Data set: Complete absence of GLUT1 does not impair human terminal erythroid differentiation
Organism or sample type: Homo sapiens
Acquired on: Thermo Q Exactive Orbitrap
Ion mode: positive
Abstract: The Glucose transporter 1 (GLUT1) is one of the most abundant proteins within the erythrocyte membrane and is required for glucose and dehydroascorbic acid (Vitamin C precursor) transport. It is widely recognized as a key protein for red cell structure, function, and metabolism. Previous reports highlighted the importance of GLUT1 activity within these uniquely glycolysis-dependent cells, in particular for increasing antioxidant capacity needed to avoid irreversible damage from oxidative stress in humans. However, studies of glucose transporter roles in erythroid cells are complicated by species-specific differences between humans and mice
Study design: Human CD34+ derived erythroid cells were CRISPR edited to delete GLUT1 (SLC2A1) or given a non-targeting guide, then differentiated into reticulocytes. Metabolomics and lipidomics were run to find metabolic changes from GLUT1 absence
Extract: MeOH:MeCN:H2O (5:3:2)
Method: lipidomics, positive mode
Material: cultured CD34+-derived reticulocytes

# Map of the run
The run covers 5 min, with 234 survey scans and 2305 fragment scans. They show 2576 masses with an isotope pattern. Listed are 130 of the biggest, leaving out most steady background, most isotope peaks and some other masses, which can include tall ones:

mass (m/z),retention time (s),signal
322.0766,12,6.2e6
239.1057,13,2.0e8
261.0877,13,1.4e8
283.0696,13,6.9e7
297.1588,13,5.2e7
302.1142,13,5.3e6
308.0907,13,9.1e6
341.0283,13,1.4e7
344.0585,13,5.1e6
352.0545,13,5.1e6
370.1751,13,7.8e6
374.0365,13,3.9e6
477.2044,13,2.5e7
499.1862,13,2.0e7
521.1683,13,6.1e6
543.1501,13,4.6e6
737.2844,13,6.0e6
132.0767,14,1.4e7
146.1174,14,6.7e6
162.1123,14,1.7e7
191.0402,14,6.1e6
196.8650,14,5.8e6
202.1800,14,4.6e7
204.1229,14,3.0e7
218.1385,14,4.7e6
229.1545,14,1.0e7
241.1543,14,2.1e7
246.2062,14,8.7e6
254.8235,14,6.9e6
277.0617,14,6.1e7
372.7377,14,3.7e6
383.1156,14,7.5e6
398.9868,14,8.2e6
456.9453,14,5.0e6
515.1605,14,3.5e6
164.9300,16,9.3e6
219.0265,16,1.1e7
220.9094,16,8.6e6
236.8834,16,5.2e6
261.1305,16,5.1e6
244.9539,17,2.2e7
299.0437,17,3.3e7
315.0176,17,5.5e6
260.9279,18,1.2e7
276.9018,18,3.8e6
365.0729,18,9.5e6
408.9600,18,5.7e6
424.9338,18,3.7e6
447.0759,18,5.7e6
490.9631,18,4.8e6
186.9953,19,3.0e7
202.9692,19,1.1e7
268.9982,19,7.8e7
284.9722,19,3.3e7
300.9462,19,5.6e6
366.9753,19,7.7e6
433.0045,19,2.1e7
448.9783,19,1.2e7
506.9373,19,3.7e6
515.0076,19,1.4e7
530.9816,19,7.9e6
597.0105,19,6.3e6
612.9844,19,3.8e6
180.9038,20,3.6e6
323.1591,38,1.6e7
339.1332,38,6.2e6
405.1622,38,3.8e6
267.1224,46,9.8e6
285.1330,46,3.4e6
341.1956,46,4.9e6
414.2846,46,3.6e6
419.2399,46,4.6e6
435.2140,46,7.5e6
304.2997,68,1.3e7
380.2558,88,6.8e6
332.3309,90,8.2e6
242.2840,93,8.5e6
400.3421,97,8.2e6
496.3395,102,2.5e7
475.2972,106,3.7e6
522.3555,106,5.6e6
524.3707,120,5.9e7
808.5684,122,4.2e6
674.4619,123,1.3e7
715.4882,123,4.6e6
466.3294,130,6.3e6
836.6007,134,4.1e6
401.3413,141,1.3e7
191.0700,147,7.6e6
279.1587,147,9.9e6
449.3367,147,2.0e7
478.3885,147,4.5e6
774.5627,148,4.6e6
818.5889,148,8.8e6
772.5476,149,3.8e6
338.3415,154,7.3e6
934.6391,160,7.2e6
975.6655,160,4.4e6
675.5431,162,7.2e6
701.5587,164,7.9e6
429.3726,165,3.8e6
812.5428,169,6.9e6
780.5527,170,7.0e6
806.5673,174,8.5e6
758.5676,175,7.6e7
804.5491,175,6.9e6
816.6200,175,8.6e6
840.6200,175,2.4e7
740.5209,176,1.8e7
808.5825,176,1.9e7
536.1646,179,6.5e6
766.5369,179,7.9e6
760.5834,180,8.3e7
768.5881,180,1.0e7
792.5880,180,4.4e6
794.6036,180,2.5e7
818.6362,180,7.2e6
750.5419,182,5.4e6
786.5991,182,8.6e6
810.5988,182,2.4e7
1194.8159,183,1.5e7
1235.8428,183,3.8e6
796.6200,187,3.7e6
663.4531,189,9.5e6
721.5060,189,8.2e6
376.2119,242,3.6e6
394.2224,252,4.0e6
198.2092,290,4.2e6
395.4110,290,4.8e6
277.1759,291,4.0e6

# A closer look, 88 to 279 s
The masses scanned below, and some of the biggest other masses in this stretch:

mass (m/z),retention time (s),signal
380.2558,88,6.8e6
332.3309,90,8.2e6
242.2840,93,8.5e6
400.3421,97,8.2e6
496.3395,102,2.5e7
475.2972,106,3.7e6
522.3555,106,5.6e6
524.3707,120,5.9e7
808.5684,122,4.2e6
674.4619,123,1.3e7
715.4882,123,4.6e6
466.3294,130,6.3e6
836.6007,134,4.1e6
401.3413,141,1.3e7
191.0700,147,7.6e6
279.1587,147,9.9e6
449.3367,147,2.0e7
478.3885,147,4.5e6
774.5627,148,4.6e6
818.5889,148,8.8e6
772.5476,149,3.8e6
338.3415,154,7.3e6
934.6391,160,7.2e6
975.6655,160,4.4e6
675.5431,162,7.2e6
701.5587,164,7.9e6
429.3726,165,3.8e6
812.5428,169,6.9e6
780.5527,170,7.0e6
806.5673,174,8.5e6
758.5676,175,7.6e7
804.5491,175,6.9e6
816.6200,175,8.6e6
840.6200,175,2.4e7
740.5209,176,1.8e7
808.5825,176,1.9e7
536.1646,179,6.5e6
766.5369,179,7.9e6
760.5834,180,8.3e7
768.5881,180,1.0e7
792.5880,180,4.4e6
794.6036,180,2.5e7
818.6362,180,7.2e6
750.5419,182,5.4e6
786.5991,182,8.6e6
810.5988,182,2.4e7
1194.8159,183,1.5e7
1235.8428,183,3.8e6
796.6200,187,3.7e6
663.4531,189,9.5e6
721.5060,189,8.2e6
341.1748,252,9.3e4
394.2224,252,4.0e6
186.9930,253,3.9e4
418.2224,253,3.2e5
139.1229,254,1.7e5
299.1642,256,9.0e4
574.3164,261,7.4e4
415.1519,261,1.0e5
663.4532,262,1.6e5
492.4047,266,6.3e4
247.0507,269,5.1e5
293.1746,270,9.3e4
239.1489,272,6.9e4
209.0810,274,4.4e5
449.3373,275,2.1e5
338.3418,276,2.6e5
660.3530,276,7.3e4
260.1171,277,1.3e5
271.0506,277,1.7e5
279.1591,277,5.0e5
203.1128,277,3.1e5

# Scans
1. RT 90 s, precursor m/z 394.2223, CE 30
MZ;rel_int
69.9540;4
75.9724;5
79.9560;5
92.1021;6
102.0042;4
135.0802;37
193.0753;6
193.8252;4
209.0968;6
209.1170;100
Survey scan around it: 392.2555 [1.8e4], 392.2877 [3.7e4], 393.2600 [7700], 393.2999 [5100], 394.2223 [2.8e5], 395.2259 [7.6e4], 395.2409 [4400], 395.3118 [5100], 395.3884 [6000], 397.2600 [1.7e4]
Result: Likely Bisphenol A bis(2,3-dihydroxypropyl) ether, CC(C)(c1ccc(OCC(O)CO)cc1)c1ccc(OCC(O)CO)cc1 (C21H28O6, [M+NH4]+). Confidence 0.79. Likely class: Benzene and substituted derivatives. This scan alone may not settle the call.
Annotated peaks: 135.0802 C9H11O+; 209.0968 C15H13O+; 209.1170 C12H17O3+ from *C(C)(C)c1ccc(OCC(O)CO)cc1
Chance of each structure for C21H28O6 [M+NH4]+: Bisphenol A bis(2,3-dihydroxypropyl) ether, CC(C)(c1ccc(OCC(O)CO)cc1)c1ccc(OCC(O)CO)cc1: 0.79; other: 0.21

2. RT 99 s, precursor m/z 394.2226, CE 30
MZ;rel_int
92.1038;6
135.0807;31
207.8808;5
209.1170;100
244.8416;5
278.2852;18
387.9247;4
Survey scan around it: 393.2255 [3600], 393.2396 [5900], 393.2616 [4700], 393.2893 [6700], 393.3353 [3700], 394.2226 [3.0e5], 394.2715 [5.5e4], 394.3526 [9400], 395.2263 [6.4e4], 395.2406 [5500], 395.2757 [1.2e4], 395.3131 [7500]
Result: C21H28O6, seen as [M+NH4]+; assigned to Bisphenol A bis(2,3-dihydroxypropyl) ether, CC(C)(c1ccc(OCC(O)CO)cc1)c1ccc(OCC(O)CO)cc1. Confidence 0.91. Likely class: Benzene and substituted derivatives.
Annotated peaks: 135.0807 C9H11O+; 209.1170 C12H17O3+ from *C(C)(C)c1ccc(OCC(O)CO)cc1
Chance of each structure for C21H28O6 [M+NH4]+: Bisphenol A bis(2,3-dihydroxypropyl) ether, CC(C)(c1ccc(OCC(O)CO)cc1)c1ccc(OCC(O)CO)cc1: 0.91; other: 0.09

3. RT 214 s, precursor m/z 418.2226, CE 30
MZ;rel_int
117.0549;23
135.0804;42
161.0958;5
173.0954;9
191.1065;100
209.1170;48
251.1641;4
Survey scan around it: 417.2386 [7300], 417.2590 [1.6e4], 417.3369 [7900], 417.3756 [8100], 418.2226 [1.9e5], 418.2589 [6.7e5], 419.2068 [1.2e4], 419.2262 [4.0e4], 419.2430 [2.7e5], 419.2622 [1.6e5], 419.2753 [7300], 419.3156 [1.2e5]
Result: C23H32NO6+; most likely C23H28O6 as [M+NH4]+. No structure assigned. Confidence 0.99. Likely class: Benzene and substituted derivatives.
Annotated peaks: 117.0549 C5H9O3+; 135.0804 C9H11O+; 161.0958 C11H13O+; 191.1065 C12H15O2+; 209.1170 C12H17O3+; 251.1641 C15H23O3+
Chance of each structure for C23H28O6 [M+NH4]+: CC(=O)OCC(O)COc1ccc(C(C)(C)c2ccc(OCC3CO3)cc2)cc1: 0.48; CC(=O)OC(CO)COc1ccc(C(C)(C)c2ccc(OCC3CO3)cc2)cc1 (in silico): 0.05; other: 0.47

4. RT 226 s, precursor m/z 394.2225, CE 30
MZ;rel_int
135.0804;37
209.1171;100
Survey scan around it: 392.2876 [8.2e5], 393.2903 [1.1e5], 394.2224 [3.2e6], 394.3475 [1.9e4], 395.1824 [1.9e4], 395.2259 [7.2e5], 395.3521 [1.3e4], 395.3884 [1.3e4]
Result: C21H28O6, seen as [M+NH4]+; assigned to Bisphenol A bis(2,3-dihydroxypropyl) ether, CC(C)(c1ccc(OCC(O)CO)cc1)c1ccc(OCC(O)CO)cc1. Confidence 0.93. Likely class: Benzene and substituted derivatives.
Annotated peaks: 135.0804 C9H11O+; 209.1171 C12H17O3+ from *C(C)(C)c1ccc(OCC(O)CO)cc1
Chance of each structure for C21H28O6 [M+NH4]+: Bisphenol A bis(2,3-dihydroxypropyl) ether, CC(C)(c1ccc(OCC(O)CO)cc1)c1ccc(OCC(O)CO)cc1: 0.93; other: 0.07

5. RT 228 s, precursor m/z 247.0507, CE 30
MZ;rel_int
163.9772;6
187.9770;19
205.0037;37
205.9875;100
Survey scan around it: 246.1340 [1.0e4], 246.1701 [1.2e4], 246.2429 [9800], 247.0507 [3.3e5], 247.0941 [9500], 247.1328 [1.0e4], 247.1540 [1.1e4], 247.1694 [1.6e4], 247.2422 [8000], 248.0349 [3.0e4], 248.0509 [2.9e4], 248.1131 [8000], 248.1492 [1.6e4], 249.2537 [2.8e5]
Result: Likely inorganic or metal-containing ion. Confidence 0.80.

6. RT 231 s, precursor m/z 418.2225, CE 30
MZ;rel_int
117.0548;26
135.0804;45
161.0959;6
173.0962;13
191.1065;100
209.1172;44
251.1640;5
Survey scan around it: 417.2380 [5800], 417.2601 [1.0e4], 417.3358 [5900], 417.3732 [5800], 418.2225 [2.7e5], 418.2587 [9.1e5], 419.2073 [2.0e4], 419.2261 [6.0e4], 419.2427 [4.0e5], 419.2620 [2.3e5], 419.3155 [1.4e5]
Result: C23H32NO6+; most likely C23H28O6 as [M+NH4]+. No structure assigned. Confidence 0.99. Likely class: Benzene and substituted derivatives.
Annotated peaks: 117.0548 C5H9O3+; 135.0804 C9H11O+; 161.0959 C11H13O+; 173.0962 C12H13O+; 191.1065 C12H15O2+; 209.1172 C12H17O3+; 251.1640 C15H23O3+
Chance of each structure for C23H28O6 [M+NH4]+: CC(=O)OCC(O)COc1ccc(C(C)(C)c2ccc(OCC3CO3)cc2)cc1: 0.48; CC(=O)OC(CO)COc1ccc(C(C)(C)c2ccc(OCC3CO3)cc2)cc1 (in silico): 0.05; other: 0.47

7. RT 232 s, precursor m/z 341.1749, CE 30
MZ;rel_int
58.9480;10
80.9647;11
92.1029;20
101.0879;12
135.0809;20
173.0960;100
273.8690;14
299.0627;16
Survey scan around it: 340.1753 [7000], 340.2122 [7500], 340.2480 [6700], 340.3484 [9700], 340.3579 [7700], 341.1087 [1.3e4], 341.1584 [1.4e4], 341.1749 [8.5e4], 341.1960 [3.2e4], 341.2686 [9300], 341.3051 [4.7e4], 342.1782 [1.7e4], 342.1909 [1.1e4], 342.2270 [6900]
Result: Likely Bisphenol A diglycidyl ether, CC(C)(c1ccc(OCC2CO2)cc1)c1ccc(OCC2CO2)cc1 (C21H24O4, [M+H]+). Confidence 0.82. The spectrum may be mixed.
Annotated peaks: 135.0809 C9H11O+; 173.0960 C12H13O+
Chance of each structure: Bisphenol A diglycidyl ether, CC(C)(c1ccc(OCC2CO2)cc1)c1ccc(OCC2CO2)cc1 as [M+H]+: 0.82; Bisphenol A (2,3-dihydroxypropyl) glycidyl ether, CC(C)(c1ccc(OCC(O)CO)cc1)c1ccc(OCC2CO2)cc1 as [M+H-H2O]+: 0.03; other: 0.15

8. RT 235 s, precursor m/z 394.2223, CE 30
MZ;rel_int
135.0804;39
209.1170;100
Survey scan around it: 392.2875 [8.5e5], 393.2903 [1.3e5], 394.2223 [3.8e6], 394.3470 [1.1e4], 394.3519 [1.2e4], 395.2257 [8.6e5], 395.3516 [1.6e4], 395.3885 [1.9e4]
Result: C21H28O6, seen as [M+NH4]+; assigned to Bisphenol A bis(2,3-dihydroxypropyl) ether, CC(C)(c1ccc(OCC(O)CO)cc1)c1ccc(OCC(O)CO)cc1. Confidence 0.93. Likely class: Benzene and substituted derivatives.
Annotated peaks: 135.0804 C9H11O+; 209.1170 C12H17O3+ from *C(C)(C)c1ccc(OCC(O)CO)cc1
Chance of each structure for C21H28O6 [M+NH4]+: Bisphenol A bis(2,3-dihydroxypropyl) ether, CC(C)(c1ccc(OCC(O)CO)cc1)c1ccc(OCC(O)CO)cc1: 0.93; other: 0.07

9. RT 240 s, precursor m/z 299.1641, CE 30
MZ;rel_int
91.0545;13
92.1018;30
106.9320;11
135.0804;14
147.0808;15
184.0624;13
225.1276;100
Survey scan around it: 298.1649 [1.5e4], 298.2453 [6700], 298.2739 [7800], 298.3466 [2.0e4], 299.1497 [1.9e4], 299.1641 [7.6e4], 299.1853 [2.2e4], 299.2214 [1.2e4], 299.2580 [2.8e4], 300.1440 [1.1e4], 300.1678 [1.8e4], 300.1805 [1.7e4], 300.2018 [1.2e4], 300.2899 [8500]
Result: C19H23O3+; most likely C19H22O3 as [M+H]+. No structure assigned. Confidence 0.85. The spectrum may be mixed.
Annotated peaks: 91.0545 C7H7+; 135.0804 C9H11O+; 147.0808 C10H11O+; 225.1276 C16H17O+ (loss of C3H6O2)

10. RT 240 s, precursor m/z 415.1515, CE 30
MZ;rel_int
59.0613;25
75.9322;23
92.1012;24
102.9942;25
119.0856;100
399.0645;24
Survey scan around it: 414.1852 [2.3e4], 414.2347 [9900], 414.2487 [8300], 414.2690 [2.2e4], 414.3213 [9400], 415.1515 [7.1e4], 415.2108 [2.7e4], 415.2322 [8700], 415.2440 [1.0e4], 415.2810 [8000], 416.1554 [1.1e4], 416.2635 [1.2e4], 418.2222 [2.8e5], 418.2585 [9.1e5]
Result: Likely Bisphenol A bis(2,3-dihydroxypropyl) ether, CC(C)(c1ccc(OCC(O)CO)cc1)c1ccc(OCC(O)CO)cc1 (C21H28O6, [M+K]+). Confidence 0.85. Likely class: Benzene and substituted derivatives. This ion alone may not settle the call. The spectrum may be mixed.
Annotated peaks: 102.9942 C5H4K+; 119.0856 C9H11+

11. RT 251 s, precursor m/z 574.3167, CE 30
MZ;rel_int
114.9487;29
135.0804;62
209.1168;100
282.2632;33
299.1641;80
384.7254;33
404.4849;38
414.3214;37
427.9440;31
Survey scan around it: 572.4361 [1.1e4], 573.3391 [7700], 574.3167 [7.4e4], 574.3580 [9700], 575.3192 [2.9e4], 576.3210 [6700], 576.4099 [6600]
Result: Best ion formula, uncertain: C35H44NO6+. This scan alone may not settle the call.

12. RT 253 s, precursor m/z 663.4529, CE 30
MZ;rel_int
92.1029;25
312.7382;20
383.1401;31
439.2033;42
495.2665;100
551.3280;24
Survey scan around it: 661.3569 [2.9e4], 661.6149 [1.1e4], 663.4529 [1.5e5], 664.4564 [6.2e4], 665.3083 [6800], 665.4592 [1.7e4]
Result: Formula candidates: C42H64O4P+, score 0.50. If right, neutral C42H63O4P, [M+H]+. Under C42H64O4P+: peaks explained: 551.3280 C34H48O4P+, 495.2665 C30H40O4P+, 439.2033 C26H32O4P+, 383.1401 C22H24O4P+. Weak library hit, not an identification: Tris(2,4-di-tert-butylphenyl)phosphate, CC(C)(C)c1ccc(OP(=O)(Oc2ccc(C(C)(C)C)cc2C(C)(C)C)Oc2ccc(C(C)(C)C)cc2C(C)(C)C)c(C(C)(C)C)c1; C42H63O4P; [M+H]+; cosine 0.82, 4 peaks.

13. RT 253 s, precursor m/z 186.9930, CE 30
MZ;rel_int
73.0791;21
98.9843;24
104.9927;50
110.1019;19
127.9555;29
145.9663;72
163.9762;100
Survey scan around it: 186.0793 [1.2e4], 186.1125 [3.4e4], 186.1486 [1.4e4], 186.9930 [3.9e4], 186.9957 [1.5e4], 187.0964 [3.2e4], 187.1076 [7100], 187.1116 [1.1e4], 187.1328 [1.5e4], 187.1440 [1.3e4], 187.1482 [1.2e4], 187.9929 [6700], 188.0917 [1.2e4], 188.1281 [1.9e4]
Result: Likely inorganic or metal-containing ion. Confidence 0.80. The spectrum may be mixed.

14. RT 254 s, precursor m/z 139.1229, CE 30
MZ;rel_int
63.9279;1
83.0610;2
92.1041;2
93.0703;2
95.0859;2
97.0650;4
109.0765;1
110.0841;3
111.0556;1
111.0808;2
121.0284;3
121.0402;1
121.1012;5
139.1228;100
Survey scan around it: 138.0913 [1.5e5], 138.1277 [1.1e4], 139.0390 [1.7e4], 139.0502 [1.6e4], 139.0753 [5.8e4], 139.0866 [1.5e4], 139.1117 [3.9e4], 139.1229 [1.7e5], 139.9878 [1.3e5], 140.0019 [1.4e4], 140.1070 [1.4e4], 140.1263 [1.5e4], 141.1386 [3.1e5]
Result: C8H15N2+; most likely C8H14N2 as [M+H]+. No structure assigned.

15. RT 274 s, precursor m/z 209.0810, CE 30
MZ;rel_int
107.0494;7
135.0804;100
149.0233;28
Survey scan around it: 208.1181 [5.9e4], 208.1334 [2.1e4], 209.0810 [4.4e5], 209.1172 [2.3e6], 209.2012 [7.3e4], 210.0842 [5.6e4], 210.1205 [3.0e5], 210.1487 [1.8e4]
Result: C11H13O4+; most likely C11H12O4 as [M+H]+. No structure assigned. Confidence 0.79. The spectrum may be mixed.
Annotated peaks: 107.0494 C7H7O+; 135.0804 C9H11O+ (loss of C2H2O3); 149.0233 C8H5O3+ (loss of C3H8O)

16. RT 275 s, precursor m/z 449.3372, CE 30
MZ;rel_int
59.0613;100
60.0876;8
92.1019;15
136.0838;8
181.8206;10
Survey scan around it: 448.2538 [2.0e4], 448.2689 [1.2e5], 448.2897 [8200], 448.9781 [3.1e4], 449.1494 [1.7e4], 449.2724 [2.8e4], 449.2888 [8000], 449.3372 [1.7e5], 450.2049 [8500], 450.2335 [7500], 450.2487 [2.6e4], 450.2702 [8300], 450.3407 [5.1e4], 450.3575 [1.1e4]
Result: Best ion formula, uncertain: C26H45N2O4+. This scan alone may not settle the call. Confidence 0.84.
Annotated peaks: 59.0613 C2H7N2+

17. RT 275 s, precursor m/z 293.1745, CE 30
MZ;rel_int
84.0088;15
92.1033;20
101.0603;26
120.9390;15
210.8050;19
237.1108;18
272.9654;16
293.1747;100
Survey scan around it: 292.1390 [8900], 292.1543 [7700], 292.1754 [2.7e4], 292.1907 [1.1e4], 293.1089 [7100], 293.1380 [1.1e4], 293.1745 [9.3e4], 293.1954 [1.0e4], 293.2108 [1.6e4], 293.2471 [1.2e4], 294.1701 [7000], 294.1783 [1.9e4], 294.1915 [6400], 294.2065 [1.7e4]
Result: Best ion formula, uncertain: C17H25O4+. This scan alone may not settle the call.

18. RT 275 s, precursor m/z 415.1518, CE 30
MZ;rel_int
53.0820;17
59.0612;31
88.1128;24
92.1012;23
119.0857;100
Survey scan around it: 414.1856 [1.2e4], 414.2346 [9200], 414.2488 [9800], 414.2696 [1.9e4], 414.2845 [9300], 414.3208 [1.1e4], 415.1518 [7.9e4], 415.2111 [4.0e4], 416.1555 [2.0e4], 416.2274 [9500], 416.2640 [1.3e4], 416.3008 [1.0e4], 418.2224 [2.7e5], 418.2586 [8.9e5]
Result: Likely Bisphenol A bis(2,3-dihydroxypropyl) ether, CC(C)(c1ccc(OCC(O)CO)cc1)c1ccc(OCC(O)CO)cc1 (C21H28O6, [M+K]+). Confidence 0.85. Likely class: Benzene and substituted derivatives. This ion alone may not settle the call.
Annotated peaks: 119.0857 C9H11+

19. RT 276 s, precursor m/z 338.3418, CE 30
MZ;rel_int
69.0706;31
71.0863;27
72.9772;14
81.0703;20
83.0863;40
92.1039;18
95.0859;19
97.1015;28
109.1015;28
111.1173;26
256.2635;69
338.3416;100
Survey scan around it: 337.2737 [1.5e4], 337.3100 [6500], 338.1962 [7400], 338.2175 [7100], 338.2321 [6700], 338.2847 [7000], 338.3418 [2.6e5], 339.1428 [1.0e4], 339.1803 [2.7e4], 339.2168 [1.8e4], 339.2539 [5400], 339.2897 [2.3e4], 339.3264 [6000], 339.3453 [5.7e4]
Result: C22H44NO+; most likely C22H43NO as [M+H]+. No structure assigned. Confidence 0.71.
Annotated peaks: 69.0706 C5H9+; 71.0863 C5H11+; 81.0703 C6H9+; 83.0863 C6H11+; 95.0859 C7H11+; 97.1015 C7H13+; 109.1015 C8H13+; 111.1173 C8H15+; 256.2635 C16H34NO+ (loss of C6H10); 338.3416 precursor

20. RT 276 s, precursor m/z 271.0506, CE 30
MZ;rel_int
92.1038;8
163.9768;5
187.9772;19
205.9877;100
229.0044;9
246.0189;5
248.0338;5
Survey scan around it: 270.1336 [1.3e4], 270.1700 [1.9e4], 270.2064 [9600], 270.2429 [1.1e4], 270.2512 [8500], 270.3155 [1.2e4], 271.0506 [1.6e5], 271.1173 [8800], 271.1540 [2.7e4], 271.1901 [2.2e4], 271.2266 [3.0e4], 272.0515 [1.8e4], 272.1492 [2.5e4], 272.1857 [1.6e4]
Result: Likely inorganic or metal-containing ion. Confidence 0.80.

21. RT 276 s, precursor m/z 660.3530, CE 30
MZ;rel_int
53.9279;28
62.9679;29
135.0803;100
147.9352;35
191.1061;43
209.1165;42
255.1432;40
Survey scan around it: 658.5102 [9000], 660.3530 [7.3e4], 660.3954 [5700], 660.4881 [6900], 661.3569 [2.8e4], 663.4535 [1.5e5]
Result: Best ion formula, uncertain: C39H50NO8+. This ion alone may not settle the call.

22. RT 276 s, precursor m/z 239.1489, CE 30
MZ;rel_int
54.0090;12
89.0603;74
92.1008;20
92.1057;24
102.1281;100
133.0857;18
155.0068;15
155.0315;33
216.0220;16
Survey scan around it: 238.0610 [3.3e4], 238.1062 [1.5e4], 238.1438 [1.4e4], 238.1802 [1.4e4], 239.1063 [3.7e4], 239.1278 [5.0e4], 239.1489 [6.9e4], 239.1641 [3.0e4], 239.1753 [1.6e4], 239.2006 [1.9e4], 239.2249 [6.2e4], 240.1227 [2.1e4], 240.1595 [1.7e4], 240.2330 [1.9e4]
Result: C10H23O6+; most likely C10H22O6 as [M+H]+. No structure assigned. Much of the strong signal is not assigned to this ion. The spectrum may be mixed.

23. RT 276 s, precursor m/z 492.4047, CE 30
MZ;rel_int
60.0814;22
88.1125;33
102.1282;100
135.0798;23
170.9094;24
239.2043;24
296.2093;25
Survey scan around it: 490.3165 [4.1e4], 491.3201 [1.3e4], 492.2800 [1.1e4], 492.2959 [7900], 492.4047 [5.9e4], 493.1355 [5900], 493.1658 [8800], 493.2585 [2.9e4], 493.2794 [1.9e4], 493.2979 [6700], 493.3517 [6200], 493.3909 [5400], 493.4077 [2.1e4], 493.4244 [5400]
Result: Best ion formula, uncertain: C30H54NO4+. Confidence 0.51.
Annotated peaks: 60.0814 C3H10N+; 88.1125 C5H14N+; 102.1282 C6H16N+

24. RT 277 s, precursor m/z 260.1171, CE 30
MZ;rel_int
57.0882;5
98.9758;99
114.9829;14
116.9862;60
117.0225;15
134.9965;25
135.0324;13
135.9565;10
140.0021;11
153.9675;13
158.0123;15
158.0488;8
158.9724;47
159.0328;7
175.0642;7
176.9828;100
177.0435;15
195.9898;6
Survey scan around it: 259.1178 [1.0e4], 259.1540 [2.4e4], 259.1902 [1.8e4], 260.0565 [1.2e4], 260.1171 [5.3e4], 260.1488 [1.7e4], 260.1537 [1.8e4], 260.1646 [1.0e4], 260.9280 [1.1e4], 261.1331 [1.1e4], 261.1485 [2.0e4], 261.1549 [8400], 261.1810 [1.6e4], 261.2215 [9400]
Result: Reads as calcium adduct ion (CaC10H22NO4+). Confidence 0.93. The spectrum may be mixed.

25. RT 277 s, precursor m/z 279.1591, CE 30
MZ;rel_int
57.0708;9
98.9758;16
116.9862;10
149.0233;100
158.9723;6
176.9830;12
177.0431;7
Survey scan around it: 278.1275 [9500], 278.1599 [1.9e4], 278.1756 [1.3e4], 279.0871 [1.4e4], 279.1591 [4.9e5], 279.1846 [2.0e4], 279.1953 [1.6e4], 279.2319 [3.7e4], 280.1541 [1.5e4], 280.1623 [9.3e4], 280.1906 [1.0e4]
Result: Tentatively MEHP, CCCCC(CC)COC(=O)c1ccccc1C(=O)O (C16H22O4, [M+H]+). Confidence 0.55. Likely class: Benzene and substituted derivatives.
Annotated peaks: 57.0708 C4H9+; 149.0233 C8H5O3+
Chance of each structure for C16H22O4 [M+H]+: MEHP, CCCCC(CC)COC(=O)c1ccccc1C(=O)O: 0.55; Dibutyl phthalate, CCCCOC(=O)c1ccccc1C(=O)OCCCC: 0.08; Octyl hydrogen phthalate, CCCCCCCCOC(=O)c1ccccc1C(=O)O: 0.06; Diisobutyl phthalate, CC(C)COC(=O)c1ccccc1C(=O)OCC(C)C: 0.04; other: 0.27

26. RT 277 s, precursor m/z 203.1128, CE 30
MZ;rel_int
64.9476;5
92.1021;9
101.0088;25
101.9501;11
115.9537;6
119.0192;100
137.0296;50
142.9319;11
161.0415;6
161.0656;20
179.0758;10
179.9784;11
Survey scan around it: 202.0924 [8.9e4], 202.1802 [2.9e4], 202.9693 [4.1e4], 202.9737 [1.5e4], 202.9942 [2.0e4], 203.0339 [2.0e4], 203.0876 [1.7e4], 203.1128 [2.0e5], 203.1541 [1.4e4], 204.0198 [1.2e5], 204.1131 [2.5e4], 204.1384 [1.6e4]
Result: Reads as magnesium adduct ion (MgC8H19O4+). Confidence 0.80. The spectrum may be mixed.

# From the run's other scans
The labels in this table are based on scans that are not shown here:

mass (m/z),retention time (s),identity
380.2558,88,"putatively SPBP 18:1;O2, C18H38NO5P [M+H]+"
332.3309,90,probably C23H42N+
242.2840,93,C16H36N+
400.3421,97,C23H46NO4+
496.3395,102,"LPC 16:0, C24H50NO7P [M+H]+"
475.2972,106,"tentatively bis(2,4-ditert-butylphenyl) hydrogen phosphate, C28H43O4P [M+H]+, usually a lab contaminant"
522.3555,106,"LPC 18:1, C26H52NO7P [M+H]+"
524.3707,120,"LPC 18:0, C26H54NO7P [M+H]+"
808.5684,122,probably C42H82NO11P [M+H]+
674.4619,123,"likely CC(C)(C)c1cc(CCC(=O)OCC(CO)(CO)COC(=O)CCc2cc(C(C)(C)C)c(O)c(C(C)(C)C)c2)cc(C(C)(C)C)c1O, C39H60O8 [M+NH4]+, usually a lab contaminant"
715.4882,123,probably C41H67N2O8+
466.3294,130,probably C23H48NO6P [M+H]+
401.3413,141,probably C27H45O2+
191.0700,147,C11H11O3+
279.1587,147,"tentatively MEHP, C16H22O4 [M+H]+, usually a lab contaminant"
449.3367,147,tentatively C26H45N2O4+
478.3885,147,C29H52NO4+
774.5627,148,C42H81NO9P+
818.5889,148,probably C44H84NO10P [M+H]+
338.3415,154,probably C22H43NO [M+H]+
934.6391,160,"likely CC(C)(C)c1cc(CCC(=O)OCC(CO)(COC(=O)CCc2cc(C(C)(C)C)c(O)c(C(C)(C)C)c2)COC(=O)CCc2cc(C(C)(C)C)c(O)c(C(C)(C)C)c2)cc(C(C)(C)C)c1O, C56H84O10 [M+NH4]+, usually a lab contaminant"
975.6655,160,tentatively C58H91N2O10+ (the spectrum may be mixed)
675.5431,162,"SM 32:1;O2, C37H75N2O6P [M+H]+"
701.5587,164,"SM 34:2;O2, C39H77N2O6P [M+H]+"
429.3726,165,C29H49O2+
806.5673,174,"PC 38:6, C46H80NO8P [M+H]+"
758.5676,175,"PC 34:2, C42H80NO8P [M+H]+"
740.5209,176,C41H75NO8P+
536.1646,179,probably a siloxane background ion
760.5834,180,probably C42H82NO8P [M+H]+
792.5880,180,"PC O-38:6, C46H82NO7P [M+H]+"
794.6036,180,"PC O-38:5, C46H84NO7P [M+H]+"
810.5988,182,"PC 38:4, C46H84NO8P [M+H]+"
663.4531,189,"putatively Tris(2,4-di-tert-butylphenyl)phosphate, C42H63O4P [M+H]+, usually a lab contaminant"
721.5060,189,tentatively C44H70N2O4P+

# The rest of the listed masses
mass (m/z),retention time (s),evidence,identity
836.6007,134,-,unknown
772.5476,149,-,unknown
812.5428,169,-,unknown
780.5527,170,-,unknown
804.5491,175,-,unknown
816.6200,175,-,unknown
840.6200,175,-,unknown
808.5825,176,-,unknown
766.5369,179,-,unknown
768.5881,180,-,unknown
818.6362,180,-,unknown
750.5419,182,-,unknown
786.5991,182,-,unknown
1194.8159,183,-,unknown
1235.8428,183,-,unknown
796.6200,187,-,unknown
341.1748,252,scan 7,"likely Bisphenol A diglycidyl ether, C21H24O4 [M+H]+ (the spectrum may be mixed), usually a lab contaminant"
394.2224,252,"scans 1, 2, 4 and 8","likely Bisphenol A bis(2,3-dihydroxypropyl) ether, C21H28O6 [M+NH4]+, usually a lab contaminant"
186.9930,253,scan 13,probably an inorganic or metal-containing ion
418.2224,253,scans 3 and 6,probably C23H28O6 [M+NH4]+
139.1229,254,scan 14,probably C8H14N2 [M+H]+
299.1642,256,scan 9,probably C19H22O3 [M+H]+ (the spectrum may be mixed)
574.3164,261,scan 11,tentatively C35H44NO6+
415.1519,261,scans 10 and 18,"likely Bisphenol A bis(2,3-dihydroxypropyl) ether, C21H28O6 [M+K]+ (the spectrum may be mixed), usually a lab contaminant"
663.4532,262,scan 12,unknown
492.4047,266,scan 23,tentatively C30H54NO4+
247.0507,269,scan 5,probably an inorganic or metal-containing ion
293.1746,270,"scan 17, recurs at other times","tentatively C17H25O4+ (perhaps background, or a peak's tail)"
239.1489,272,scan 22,probably C10H22O6 [M+H]+ (the spectrum may be mixed)
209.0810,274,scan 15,probably C11H12O4 [M+H]+ (the spectrum may be mixed)
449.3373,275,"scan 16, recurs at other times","tentatively C26H45N2O4+ (perhaps background, or a peak's tail)"
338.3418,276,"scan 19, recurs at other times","probably C22H43NO [M+H]+ (perhaps background, or a peak's tail)"
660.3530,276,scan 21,tentatively C39H50NO8+
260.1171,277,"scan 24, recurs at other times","probably a calcium adduct ion (perhaps background, or a peak's tail)"
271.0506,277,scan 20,probably an inorganic or metal-containing ion
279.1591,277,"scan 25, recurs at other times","tentatively MEHP, C16H22O4 [M+H]+, usually a lab contaminant (perhaps background, or a peak's tail)"
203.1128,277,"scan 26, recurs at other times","probably a magnesium adduct ion (perhaps background, or a peak's tail)"